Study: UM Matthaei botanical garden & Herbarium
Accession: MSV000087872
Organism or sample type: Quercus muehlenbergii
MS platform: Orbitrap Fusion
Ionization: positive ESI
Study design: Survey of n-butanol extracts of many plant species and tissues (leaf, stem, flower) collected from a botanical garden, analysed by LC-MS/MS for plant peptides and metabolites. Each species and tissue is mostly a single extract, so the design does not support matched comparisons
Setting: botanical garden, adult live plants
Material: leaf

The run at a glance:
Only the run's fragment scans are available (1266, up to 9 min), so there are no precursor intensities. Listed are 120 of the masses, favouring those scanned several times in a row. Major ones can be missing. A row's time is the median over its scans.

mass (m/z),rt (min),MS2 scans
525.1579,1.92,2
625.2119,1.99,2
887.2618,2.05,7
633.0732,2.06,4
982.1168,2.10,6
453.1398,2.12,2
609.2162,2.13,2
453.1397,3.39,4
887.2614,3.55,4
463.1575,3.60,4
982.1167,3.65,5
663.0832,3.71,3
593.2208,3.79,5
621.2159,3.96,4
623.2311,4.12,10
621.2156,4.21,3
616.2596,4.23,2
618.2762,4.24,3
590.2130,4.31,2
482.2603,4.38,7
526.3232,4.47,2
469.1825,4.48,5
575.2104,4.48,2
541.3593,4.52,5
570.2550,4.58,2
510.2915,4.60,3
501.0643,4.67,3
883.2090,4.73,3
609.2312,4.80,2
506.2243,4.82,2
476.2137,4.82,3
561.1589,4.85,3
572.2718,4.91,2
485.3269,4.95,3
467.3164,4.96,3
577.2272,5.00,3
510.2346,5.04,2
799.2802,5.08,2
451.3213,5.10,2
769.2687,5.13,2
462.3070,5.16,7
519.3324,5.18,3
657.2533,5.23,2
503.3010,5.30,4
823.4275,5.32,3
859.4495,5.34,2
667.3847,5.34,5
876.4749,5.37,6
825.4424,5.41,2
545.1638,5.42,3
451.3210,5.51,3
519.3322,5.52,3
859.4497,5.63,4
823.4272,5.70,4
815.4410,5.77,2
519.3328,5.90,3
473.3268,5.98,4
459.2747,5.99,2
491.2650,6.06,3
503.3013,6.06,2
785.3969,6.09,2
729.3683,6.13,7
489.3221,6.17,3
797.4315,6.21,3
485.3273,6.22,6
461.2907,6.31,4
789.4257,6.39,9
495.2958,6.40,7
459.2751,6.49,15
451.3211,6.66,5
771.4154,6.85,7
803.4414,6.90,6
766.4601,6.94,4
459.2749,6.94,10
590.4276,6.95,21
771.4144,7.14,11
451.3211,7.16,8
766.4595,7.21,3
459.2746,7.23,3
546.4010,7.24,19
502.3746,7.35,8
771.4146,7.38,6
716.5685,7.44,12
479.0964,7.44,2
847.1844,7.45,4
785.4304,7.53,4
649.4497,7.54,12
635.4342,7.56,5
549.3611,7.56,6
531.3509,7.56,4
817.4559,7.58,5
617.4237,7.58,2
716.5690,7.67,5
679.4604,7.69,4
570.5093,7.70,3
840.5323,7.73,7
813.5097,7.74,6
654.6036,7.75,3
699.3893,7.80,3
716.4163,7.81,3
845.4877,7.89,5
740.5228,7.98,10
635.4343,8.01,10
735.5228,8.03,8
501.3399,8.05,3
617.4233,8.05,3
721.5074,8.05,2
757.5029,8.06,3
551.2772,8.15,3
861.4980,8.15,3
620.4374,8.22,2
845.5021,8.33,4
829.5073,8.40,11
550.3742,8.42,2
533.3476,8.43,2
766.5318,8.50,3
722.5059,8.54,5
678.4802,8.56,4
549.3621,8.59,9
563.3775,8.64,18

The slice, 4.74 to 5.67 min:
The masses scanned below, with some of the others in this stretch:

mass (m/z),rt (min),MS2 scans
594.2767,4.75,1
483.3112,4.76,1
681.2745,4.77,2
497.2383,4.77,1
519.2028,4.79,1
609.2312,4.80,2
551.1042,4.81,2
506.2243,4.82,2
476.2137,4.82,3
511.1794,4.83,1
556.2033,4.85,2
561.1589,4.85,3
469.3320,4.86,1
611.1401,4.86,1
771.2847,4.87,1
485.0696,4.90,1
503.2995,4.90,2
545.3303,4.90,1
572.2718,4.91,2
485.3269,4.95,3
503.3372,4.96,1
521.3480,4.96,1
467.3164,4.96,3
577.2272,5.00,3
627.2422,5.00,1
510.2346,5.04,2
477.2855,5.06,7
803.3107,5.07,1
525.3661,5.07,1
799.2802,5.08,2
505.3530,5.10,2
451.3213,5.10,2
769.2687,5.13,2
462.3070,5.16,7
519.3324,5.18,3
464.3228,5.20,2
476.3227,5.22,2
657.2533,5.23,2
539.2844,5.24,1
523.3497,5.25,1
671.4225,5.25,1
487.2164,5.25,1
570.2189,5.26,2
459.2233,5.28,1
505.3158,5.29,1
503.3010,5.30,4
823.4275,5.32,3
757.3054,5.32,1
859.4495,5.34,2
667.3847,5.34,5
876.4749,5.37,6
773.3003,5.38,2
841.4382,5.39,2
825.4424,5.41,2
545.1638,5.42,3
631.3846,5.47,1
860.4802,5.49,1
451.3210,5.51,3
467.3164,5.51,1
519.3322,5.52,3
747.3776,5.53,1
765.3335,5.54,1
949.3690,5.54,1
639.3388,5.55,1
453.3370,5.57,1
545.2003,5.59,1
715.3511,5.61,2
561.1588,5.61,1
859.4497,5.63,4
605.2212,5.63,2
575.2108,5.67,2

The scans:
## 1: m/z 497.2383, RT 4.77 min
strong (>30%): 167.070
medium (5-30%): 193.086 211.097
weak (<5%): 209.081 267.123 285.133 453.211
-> Ion formula C25H37O10+; adduct and structure open. (p = 0.99).
Peak formulas, by exact mass:
211.097 C11H15O4+
193.086 C11H13O3+
167.070 C9H11O3+

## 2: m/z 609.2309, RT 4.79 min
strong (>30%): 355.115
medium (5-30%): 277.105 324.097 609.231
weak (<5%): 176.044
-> Likely formula C31H38O11 ([M+Na]+, ion C31H38NaO11+). (p = 0.97).
Peak formulas, by exact mass:
609.231 C31H38NaO11+ (precursor)
355.115 C18H20NaO6+
324.097 C17H17NaO5+•
277.105 C13H18NaO5+

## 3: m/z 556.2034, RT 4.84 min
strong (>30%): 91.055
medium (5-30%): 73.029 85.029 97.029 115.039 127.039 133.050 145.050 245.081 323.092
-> Likely formula C25H30O13 ([M+NH4]+, ion C25H34NO13+). (p = 0.96).
Peak formulas, by exact mass:
245.081 C14H13O4+
145.050 C6H9O4+
133.050 C5H9O4+
127.039 C6H7O3+
115.039 C5H7O3+
97.029 C5H5O2+
91.055 C7H7+
85.029 C4H5O2+
73.029 C3H5O2+
Ranked candidates for C25H30O13 [M+NH4]+:
O=C(OCc1ccccc1)c1cc(O)ccc1OC1OC(COC2OCC(O)C(O)C2O)C(O)C(O)C1O (in silico), p=0.08
O=C(OCc1ccccc1)c1c(O)cccc1OC1OC(COC2OCC(O)C(O)C2O)C(O)C(O)C1O (in silico), p=0.05
O=C(OCc1ccccc1)c1ccc(OC2OC(COC3OCC(O)C(O)C3O)C(O)C(O)C2O)cc1O, p=0.04
something else, p=0.83

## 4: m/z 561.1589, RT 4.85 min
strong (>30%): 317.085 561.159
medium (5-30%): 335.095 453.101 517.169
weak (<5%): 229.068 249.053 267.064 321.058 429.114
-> Appears at about the same time as scan 3, and the two masses fit one molecule, C25H30O13, as [M+NH4]+ there and [M+Na]+ here. The ion is then C25H30NaO13+.
Peak formulas, by exact mass:
561.159 C25H30NaO13+ (precursor)
517.169 C24H30NaO11+ loss of CO2
453.101 C18H22NaO12+
335.095 C11H20NaO10+
321.058 C13H14NaO8+
317.085 C11H18NaO9+
267.064 C14H12NaO4+
249.053 C14H10NaO3+
Ranked candidates for C25H30O13 [M+Na]+:
O=C(OCc1ccccc1)c1c(O)cccc1OC1OC(COC2OCC(O)C(O)C2O)C(O)C(O)C1O (in silico), p=0.15
O=C(OCc1ccccc1)c1c(O)cccc1OC1OC(COC2OCC(O)(CO)C2O)C(O)C(O)C1O, p=0.08
something else, p=0.77

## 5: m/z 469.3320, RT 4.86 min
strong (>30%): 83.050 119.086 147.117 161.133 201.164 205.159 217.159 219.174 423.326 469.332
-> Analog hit: Asiatic Acid | CC1CCC2(C(=O)O)CCC3(C)C(=CCC4C5(C)CC(O)C(O)C(C)(CO)C5CCC43C)C2C1C | [M+H-H2O]+ | delta -2.0157 | -H2. 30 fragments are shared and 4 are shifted. Ion formula C30H45O4+. The link is tentative.
Peak formulas, by exact mass:
469.332 C30H45O4+ (precursor)
423.326 C29H43O2+ loss of CH2O2
219.174 C15H23O+
217.159 C15H21O+
205.159 C14H21O+
201.164 C15H21+
161.133 C12H17+
147.117 C11H15+
119.086 C9H11+

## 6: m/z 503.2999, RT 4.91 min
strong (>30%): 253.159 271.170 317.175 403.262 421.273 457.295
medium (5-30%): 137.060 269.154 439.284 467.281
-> Tentative composition C29H43O7+. (p = 0.80).
Peak formulas, by exact mass:
467.281 C29H39O5+ loss of 2 H2O
457.295 C28H41O5+ loss of CH2O2
439.284 C28H39O4+ loss of CH2O2 + H2O
421.273 C28H37O3+
403.262 C28H35O2+
317.175 C19H25O4+
271.170 C18H23O2+
269.154 C18H21O2+
253.159 C18H21O+
137.060 C8H9O2+

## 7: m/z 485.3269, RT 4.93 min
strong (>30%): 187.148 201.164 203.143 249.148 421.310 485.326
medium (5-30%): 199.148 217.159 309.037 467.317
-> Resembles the [M+H]+ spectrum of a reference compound (C=C(C)C1CCC2(C(=O)O)CCC3(C)C(CCC4C5(C)CCC(=O)C(C)(C)C5C(O)CC43C)C12, m/z 471.3469); the precursor differs by +O -H2. 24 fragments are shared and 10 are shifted. Likely C30H44O5, observed as [M+H]+. Treat the relationship as a lead only.
Peak formulas, by exact mass:
485.326 C30H45O5+ (precursor)
467.317 C30H43O4+ loss of H2O
421.310 C29H41O2+ loss of CH2O2 + H2O
217.159 C15H21O+
203.143 C14H19O+
201.164 C15H21+
199.148 C15H19+
187.148 C14H19+

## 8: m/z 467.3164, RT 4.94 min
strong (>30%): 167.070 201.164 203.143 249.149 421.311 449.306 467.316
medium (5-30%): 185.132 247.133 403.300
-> Appears at about the same time as scan 7, and together they fit one molecule, C30H44O5, as [M+H]+ there and [M+H-H2O]+ here. The ion is then C30H43O4+.
Peak formulas, by exact mass:
467.316 C30H43O4+ (precursor)
449.306 C30H41O3+ loss of H2O
421.311 C29H41O2+ loss of CH2O2
403.300 C29H39O+ loss of CH2O2 + H2O
249.149 C15H21O3+
247.133 C15H19O3+
203.143 C14H19O+
201.164 C15H21+
185.132 C14H17+
167.070 C9H11O3+

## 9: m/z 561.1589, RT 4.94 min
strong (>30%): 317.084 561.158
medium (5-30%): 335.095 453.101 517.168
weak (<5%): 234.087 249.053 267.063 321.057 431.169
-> Elutes with scan 3, and together they fit one molecule, C25H30O13, as [M+NH4]+ there and [M+Na]+ here. That would make the ion C25H30NaO13+.
Peak formulas, by exact mass:
561.158 C25H30NaO13+ (precursor)
517.168 C24H30NaO11+ loss of CO2
335.095 C11H20NaO10+
317.084 C11H18NaO9+
267.063 C14H12NaO4+
249.053 C14H10NaO3+
Ranked candidates for C25H30O13 [M+Na]+:
O=C(OCc1ccccc1)c1c(O)cccc1OC1OC(COC2OCC(O)C(O)C2O)C(O)C(O)C1O (in silico), p=0.15
O=C(OCc1ccccc1)c1c(O)cccc1OC1OC(COC2OCC(O)(CO)C2O)C(O)C(O)C1O, p=0.08
something else, p=0.77

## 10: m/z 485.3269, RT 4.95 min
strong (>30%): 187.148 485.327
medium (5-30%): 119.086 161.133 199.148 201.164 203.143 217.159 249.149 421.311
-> Level 3: related to the [M+H]+ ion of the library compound, C=C(C)C1CCC2(C(=O)O)CCC3(C)C(CCC4C5(C)CCC(=O)C(C)(C)C5C(O)CC43C)C12, with +O -H2 (+13.9793 Da). (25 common, 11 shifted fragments) Likely C30H44O5, observed as [M+H]+. Likely change: CH2 oxidized to a carbonyl. The link is tentative.
Peak formulas, by exact mass:
485.327 C30H45O5+ (precursor)
421.311 C29H41O2+ loss of CH2O2 + H2O
217.159 C15H21O+
203.143 C14H19O+
201.164 C15H21+
199.148 C15H19+
187.148 C14H19+
161.133 C12H17+
119.086 C9H11+

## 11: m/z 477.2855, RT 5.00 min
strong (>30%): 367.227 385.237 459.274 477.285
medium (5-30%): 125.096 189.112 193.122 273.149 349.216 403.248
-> Ion formula C27H41O7+; adduct and structure open. (p = 0.99).
Peak formulas, by exact mass:
477.285 C27H41O7+ (precursor)
459.274 C27H39O6+ loss of H2O
403.248 C24H35O5+ loss of C3H6O2
385.237 C24H33O4+ loss of C3H8O3
367.227 C24H31O3+
349.216 C24H29O2+
273.149 C17H21O3+
193.122 C12H17O2+
189.112 C9H17O4+
125.096 C8H13O+

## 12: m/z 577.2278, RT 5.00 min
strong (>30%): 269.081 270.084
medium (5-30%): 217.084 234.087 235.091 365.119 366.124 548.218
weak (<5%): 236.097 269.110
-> Tentative composition C29H37O12+. This scan alone may not settle the call. Some main peaks are unassigned, so the spectrum may be mixed.

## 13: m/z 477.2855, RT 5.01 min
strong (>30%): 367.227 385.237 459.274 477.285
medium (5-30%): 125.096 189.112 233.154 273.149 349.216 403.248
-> Ion formula C27H41O7+; adduct and structure open. (p = 0.99).
Peak formulas, by exact mass:
477.285 C27H41O7+ (precursor)
459.274 C27H39O6+ loss of H2O
403.248 C24H35O5+ loss of C3H6O2
385.237 C24H33O4+ loss of C3H8O3
367.227 C24H31O3+
349.216 C24H29O2+
273.149 C17H21O3+
233.154 C15H21O2+
189.112 C9H17O4+
125.096 C8H13O+

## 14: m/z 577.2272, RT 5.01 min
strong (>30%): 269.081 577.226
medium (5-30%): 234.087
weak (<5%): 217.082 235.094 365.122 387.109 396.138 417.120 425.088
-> Tentative composition C29H37O12+. This scan alone may not settle the call. (p = 0.78).
Peak formulas, by exact mass:
577.226 C29H37O12+ (precursor)
269.081 C16H13O4+

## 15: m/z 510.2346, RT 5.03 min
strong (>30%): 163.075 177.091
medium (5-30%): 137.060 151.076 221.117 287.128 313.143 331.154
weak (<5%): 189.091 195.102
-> [M+NH4]+ of C25H32O10; a weak lead is COc1cc(C2Oc3c(OC)cc(CCCO)cc3C2COC2OCC(O)C(O)C2O)ccc1O or something close to it. (p = 0.52). Class: 2-arylbenzofuran flavonoids.
Peak formulas, by exact mass:
331.154 C19H23O5+
313.143 C19H21O4+
287.128 C17H19O4+
221.117 C13H17O3+
195.102 C11H15O3+
177.091 C11H13O2+
163.075 C10H11O2+
151.076 C9H11O2+
137.060 C8H9O2+
Ranked candidates for C25H32O10 [M+NH4]+:
COc1cc(C2Oc3c(OC)cc(CCCO)cc3C2COC2OCC(O)C(O)C2O)ccc1O, p=0.37
COc1cc(C2Oc3c(OC)cc(CCCO)cc3C2COC2OC(CO)C(O)C2O)ccc1O, p=0.03
COc1cc(C2Oc3c(OC)cc(CCCOC4OCC(O)C(O)C4O)cc3C2CO)ccc1O (in silico), p=0.03
something else, p=0.57

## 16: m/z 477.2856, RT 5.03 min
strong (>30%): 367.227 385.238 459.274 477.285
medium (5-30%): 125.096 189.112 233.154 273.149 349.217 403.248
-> Ion formula C27H41O7+; adduct and structure open. (p = 0.99).
Peak formulas, by exact mass:
477.285 C27H41O7+ (precursor)
459.274 C27H39O6+ loss of H2O
403.248 C24H35O5+ loss of C3H6O2
385.238 C24H33O4+ loss of C3H8O3
367.227 C24H31O3+
349.217 C24H29O2+
273.149 C17H21O3+
233.154 C15H21O2+
189.112 C9H17O4+
125.096 C8H13O+

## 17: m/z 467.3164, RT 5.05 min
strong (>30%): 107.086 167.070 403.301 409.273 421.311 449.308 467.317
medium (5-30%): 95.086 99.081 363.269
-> Appears at about the same time as scan 7, and the two masses fit one molecule, C30H44O5, as [M+H]+ there and [M+H-H2O]+ here. That would make the ion C30H43O4+.
Peak formulas, by exact mass:
467.317 C30H43O4+ (precursor)
449.308 C30H41O3+ loss of H2O
421.311 C29H41O2+ loss of CH2O2
409.273 C27H37O3+ loss of C3H6O
403.301 C29H39O+ loss of CH2O2 + H2O
363.269 C26H35O+
167.070 C9H11O3+
107.086 C8H11+
99.081 C6H11O+
95.086 C7H11+

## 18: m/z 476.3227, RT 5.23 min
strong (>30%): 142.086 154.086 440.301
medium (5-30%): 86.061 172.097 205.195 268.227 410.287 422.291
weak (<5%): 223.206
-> Likely formula C24H45NO8 ([M+H]+, ion C24H46NO8+). (p = 0.93).
Peak formulas, by exact mass:
440.301 C24H42NO6+ loss of 2 H2O
422.291 C24H40NO5+ loss of 3 H2O
268.227 C16H30NO2+
223.206 C15H27O+
205.195 C15H25+
172.097 C8H14NO3+
154.086 C8H12NO2+
142.086 C7H12NO2+
86.061 C4H8NO+

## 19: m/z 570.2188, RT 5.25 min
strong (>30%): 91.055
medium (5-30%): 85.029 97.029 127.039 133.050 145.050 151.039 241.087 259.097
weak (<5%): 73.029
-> Likely formula C26H32O13 ([M+NH4]+, ion C26H36NO13+). (p = 0.99). Class: Benzene and substituted derivatives.
Peak formulas, by exact mass:
259.097 C15H15O4+
241.087 C15H13O3+
151.039 C8H7O3+
145.050 C6H9O4+
133.050 C5H9O4+
127.039 C6H7O3+
97.029 C5H5O2+
91.055 C7H7+
85.029 C4H5O2+
73.029 C3H5O2+

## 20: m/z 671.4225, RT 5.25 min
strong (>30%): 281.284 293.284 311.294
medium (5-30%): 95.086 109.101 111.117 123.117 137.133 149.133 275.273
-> Likely formula C32H62O14 ([M+H]+, ion C32H63O14+). (p = 0.92).
Peak formulas, by exact mass:
311.294 C20H39O2+
293.284 C20H37O+
281.284 C19H37O+
275.273 C20H35+
149.133 C11H17+
137.133 C10H17+
123.117 C9H15+
111.117 C8H15+
109.101 C8H13+
95.086 C7H11+

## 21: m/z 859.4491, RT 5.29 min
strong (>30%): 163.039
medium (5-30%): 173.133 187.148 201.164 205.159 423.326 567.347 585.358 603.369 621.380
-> Tentative composition C46H67O15+. Another ion of the same compound would help confirm this. (p = 0.68).
Peak formulas, by exact mass:
621.380 C38H53O7+
603.369 C38H51O6+
585.358 C38H49O5+
423.326 C29H43O2+
205.159 C14H21O+
201.164 C15H21+
187.148 C14H19+
173.133 C13H17+
163.039 C9H7O3+

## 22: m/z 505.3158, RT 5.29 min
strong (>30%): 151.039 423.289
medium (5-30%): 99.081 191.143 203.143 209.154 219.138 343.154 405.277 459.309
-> Likely formula C29H44O7 ([M+H]+, ion C29H45O7+). (p = 0.79).
Peak formulas, by exact mass:
459.309 C28H43O5+ loss of CH2O2
423.289 C28H39O3+
405.277 C28H37O2+
219.138 C14H19O2+
209.154 C13H21O2+
203.143 C14H19O+
191.143 C13H19O+
151.039 C8H7O3+
99.081 C6H11O+
Ranked candidates for C29H44O7 [M+H]+:
CC1(C)CC(O)C23CCC4C5(C)CCC6C(C)(CC(O)C(O)C6(C)C(=O)O)C5CCC4(OC2=O)C3C1, p=0.04
CC1(C)CCC2(C(=O)O)CCC3(C)C(=CCC4C3CCC3C4(C)CC(O)C(O)C3(C)C(=O)O)C2C1O, p=0.04
CC1(CO)C(O)C(O)CC2(C)C1CCC1(C)C2CC=C2C3CC(C(=O)O)CCC3(C(=O)O)CCC21C, p=0.03
something else, p=0.89

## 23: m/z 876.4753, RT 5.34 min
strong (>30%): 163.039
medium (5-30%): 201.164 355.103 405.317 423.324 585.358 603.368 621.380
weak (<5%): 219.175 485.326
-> Likely formula C46H66O15 ([M+NH4]+, ion C46H70NO15+). (p = 0.81).
Peak formulas, by exact mass:
621.380 C38H53O7+
603.368 C38H51O6+
485.326 C30H45O5+
423.324 C29H43O2+
405.317 C29H41O+
355.103 C16H19O9+
219.175 C15H23O+
201.164 C15H21+
163.039 C9H7O3+

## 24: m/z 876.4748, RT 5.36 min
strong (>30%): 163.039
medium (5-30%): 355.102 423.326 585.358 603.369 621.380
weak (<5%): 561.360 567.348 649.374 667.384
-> Likely formula C46H66O15 ([M+NH4]+, ion C46H70NO15+). (p = 0.82).
Peak formulas, by exact mass:
667.384 C39H55O9+
649.374 C39H53O8+
621.380 C38H53O7+
603.369 C38H51O6+
561.360 C36H49O5+
423.326 C29H43O2+
355.102 C16H19O9+
163.039 C9H7O3+

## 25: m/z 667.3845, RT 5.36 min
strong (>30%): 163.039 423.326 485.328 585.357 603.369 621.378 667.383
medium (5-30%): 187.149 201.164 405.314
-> Likely formula C39H54O9 ([M+H]+, ion C39H55O9+). (p = 0.91).
Peak formulas, by exact mass:
667.383 C39H55O9+ (precursor)
621.378 C38H53O7+ loss of CH2O2
603.369 C38H51O6+ loss of CH2O2 + H2O
585.357 C38H49O5+
485.328 C30H45O5+
423.326 C29H43O2+
405.314 C29H41O+
201.164 C15H21+
187.149 C14H19+
163.039 C9H7O3+

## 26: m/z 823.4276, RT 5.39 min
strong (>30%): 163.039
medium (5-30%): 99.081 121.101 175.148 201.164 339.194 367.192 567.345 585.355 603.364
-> Comes out with scan 23, and together they fit one molecule, C46H66O15, as [M+NH4]+ there and [M+H-2H2O]+ here. So this ion is probably C46H63O13+.
Peak formulas, by exact mass:
585.355 C38H49O5+
567.345 C38H47O4+
367.192 C23H27O4+
201.164 C15H21+
175.148 C13H19+
163.039 C9H7O3+
121.101 C9H13+
99.081 C6H11O+

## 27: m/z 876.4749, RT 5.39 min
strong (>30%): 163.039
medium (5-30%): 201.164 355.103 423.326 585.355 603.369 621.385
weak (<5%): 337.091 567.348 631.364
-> Likely formula C46H66O15 ([M+NH4]+, ion C46H70NO15+). (p = 0.80).
Peak formulas, by exact mass:
621.385 C31H57O12+
603.369 C38H51O6+
423.326 C29H43O2+
355.103 C16H19O9+
337.091 C16H17O8+
201.164 C15H21+
163.039 C9H7O3+

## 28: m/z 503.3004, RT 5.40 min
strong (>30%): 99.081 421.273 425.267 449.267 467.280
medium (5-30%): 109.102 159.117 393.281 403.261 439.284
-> Tentative composition C29H43O7+. (p = 0.84).
Peak formulas, by exact mass:
467.280 C29H39O5+ loss of 2 H2O
439.284 C28H39O4+ loss of CH2O2 + H2O
421.273 C28H37O3+
393.281 C27H37O2+
159.117 C12H15+
109.102 C8H13+
99.081 C6H11O+

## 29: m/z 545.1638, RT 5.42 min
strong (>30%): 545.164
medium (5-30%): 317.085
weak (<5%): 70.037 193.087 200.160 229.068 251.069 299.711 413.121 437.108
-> Likely formula C25H30O12 ([M+Na]+, ion C25H30NaO12+). (p = 1.00).
Peak formulas, by exact mass:
545.164 C25H30NaO12+ (precursor)
413.121 C20H22NaO8+
317.085 C11H18NaO9+
251.069 C14H12NaO3+
229.068 C8H14NaO6+

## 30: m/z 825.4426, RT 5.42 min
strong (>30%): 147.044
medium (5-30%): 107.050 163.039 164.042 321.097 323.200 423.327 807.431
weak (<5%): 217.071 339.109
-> Likely formula C46H64O13 ([M+H]+, ion C46H65O13+). (p = 0.77).
Peak formulas, by exact mass:
807.431 C46H63O12+ loss of H2O
423.327 C29H43O2+
339.109 C16H19O8+
323.200 C22H27O2+
321.097 C16H17O7+
217.071 C9H13O6+
163.039 C9H7O3+
147.044 C9H7O2+
107.050 C7H7O+

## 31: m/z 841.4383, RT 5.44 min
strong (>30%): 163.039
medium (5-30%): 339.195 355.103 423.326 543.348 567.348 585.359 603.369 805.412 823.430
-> Likely formula C46H64O14 ([M+H]+, ion C46H65O14+). (p = 0.81).
Peak formulas, by exact mass:
823.430 C46H63O13+ loss of H2O
603.369 C38H51O6+
585.359 C38H49O5+
567.348 C38H47O4+
543.348 C36H47O4+
423.326 C29H43O2+
355.103 C16H19O9+
339.195 C22H27O3+
163.039 C9H7O3+

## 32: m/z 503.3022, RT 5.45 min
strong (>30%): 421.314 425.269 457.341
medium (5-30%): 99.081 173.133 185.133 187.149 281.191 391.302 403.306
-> Tentative composition C29H43O7+. This scan alone may not settle the call. (p = 0.81).
Peak formulas, by exact mass:
425.269 C27H37O4+ loss of C2H6O3
391.302 C28H39O+
281.191 C20H25O+
187.149 C14H19+
185.133 C14H17+
173.133 C13H17+
99.081 C6H11O+

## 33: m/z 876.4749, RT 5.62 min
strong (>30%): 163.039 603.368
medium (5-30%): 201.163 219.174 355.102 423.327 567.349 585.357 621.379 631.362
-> Likely formula C46H66O15 ([M+NH4]+, ion C46H70NO15+). (p = 0.81).
Peak formulas, by exact mass:
621.379 C38H53O7+
603.368 C38H51O6+
423.327 C29H43O2+
355.102 C16H19O9+
219.174 C15H23O+
201.163 C15H21+
163.039 C9H7O3+

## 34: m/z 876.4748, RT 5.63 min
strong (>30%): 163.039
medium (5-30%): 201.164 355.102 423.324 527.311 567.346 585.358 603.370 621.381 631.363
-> Likely formula C46H66O15 ([M+NH4]+, ion C46H70NO15+). (p = 0.81).
Peak formulas, by exact mass:
621.381 C38H53O7+
603.370 C38H51O6+
423.324 C29H43O2+
355.102 C16H19O9+
201.164 C15H21+
163.039 C9H7O3+

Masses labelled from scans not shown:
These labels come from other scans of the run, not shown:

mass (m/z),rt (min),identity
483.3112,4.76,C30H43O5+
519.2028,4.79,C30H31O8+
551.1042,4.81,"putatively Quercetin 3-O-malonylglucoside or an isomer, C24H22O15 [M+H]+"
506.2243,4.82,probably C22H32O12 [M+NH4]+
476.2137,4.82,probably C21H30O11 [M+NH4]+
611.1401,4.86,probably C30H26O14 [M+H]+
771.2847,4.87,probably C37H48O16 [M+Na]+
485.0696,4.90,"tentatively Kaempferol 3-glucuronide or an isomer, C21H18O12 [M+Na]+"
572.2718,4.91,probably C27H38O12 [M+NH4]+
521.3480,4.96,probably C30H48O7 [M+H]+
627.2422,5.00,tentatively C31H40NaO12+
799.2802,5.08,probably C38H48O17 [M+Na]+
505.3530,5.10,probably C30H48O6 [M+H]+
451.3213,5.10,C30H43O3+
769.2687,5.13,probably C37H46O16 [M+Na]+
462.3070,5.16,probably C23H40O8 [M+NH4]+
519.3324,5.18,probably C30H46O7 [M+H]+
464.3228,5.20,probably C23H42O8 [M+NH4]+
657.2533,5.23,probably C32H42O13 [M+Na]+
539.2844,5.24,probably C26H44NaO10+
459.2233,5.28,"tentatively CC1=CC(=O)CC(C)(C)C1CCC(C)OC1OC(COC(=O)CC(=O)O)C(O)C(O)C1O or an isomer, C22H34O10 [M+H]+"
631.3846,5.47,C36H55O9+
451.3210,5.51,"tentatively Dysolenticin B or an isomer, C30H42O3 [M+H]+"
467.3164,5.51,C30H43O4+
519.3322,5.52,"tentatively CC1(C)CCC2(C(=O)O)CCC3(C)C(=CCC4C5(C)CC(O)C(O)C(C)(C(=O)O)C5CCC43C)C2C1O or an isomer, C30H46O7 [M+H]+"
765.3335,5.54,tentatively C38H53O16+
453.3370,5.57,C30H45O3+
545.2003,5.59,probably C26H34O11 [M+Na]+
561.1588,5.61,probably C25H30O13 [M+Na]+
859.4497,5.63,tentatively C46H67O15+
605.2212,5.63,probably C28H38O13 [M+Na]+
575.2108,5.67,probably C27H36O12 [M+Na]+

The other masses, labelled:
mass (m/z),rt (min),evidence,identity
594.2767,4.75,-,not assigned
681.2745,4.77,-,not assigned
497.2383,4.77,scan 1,C25H37O10+
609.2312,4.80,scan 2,probably C31H38O11 [M+Na]+
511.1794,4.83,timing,probably [M+Na]+ of the molecule that gives 506.2243 (C22H32O12)
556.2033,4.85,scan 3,probably C25H30O13 [M+NH4]+
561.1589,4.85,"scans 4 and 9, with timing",probably [M+Na]+ of the molecule that gives 556.2033 (C25H30O13)
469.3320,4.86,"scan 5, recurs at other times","C30H45O4+ (perhaps background, or a peak's tail)"
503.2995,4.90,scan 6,tentatively C29H43O7+
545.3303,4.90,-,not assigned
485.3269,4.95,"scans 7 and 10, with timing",probably [M+H-2H2O]+ of the molecule that gives 521.3480 (C30H48O7)
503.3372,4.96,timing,probably [M+H-H2O]+ of the molecule that gives 521.3480 (C30H48O7)
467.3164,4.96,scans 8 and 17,C30H43O4+
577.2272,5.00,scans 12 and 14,tentatively C29H37O12+ (the spectrum may be mixed)
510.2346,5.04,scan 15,"tentatively COc1cc(C2Oc3c(OC)cc(CCCO)cc3C2COC2OCC(O)C(O)C2O)ccc1O or an isomer, C25H32O10 [M+NH4]+"
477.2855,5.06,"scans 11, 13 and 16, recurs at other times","C27H41O7+ (perhaps background, or a peak's tail)"
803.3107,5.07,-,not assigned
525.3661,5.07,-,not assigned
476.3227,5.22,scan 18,probably C24H45NO8 [M+H]+
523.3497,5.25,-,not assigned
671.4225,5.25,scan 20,probably C32H62O14 [M+H]+
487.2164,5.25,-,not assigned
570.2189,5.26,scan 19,probably C26H32O13 [M+NH4]+
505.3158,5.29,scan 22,probably C29H44O7 [M+H]+
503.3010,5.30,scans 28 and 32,tentatively C29H43O7+
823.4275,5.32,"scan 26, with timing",probably [M+H-2H2O]+ of the molecule that gives 876.4749 (C46H66O15)
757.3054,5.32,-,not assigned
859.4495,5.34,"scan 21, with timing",probably [M+H]+ of the molecule that gives 876.4749 (C46H66O15)
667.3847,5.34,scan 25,probably C39H54O9 [M+H]+
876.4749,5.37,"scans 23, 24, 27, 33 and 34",probably C46H66O15 [M+NH4]+
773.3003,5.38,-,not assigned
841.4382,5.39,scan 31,probably C46H64O14 [M+H]+
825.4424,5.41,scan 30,probably C46H64O13 [M+H]+
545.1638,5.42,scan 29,probably C25H30O12 [M+Na]+
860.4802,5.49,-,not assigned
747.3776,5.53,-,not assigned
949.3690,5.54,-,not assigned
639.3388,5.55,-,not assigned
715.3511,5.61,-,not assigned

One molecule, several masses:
- At 4.82 min, 2 masses probably come from one molecule, C22H32O12: 506.2243 [M+NH4]+ and 511.1794 [M+Na]+.
- At 4.85 min, 2 masses probably come from one molecule, C25H30O13: 556.2033 [M+NH4]+ and 561.1589 [M+Na]+.
- At 4.96 min, 3 masses probably come from one molecule, C30H48O7: 521.3480 [M+H]+, 503.3372 [M+H-H2O]+ and 485.3269 [M+H-2H2O]+.
- At 5.37 min, 3 masses probably come from one molecule, C46H66O15: 876.4749 [M+NH4]+, 859.4495 [M+H]+ and 823.4275 [M+H-2H2O]+.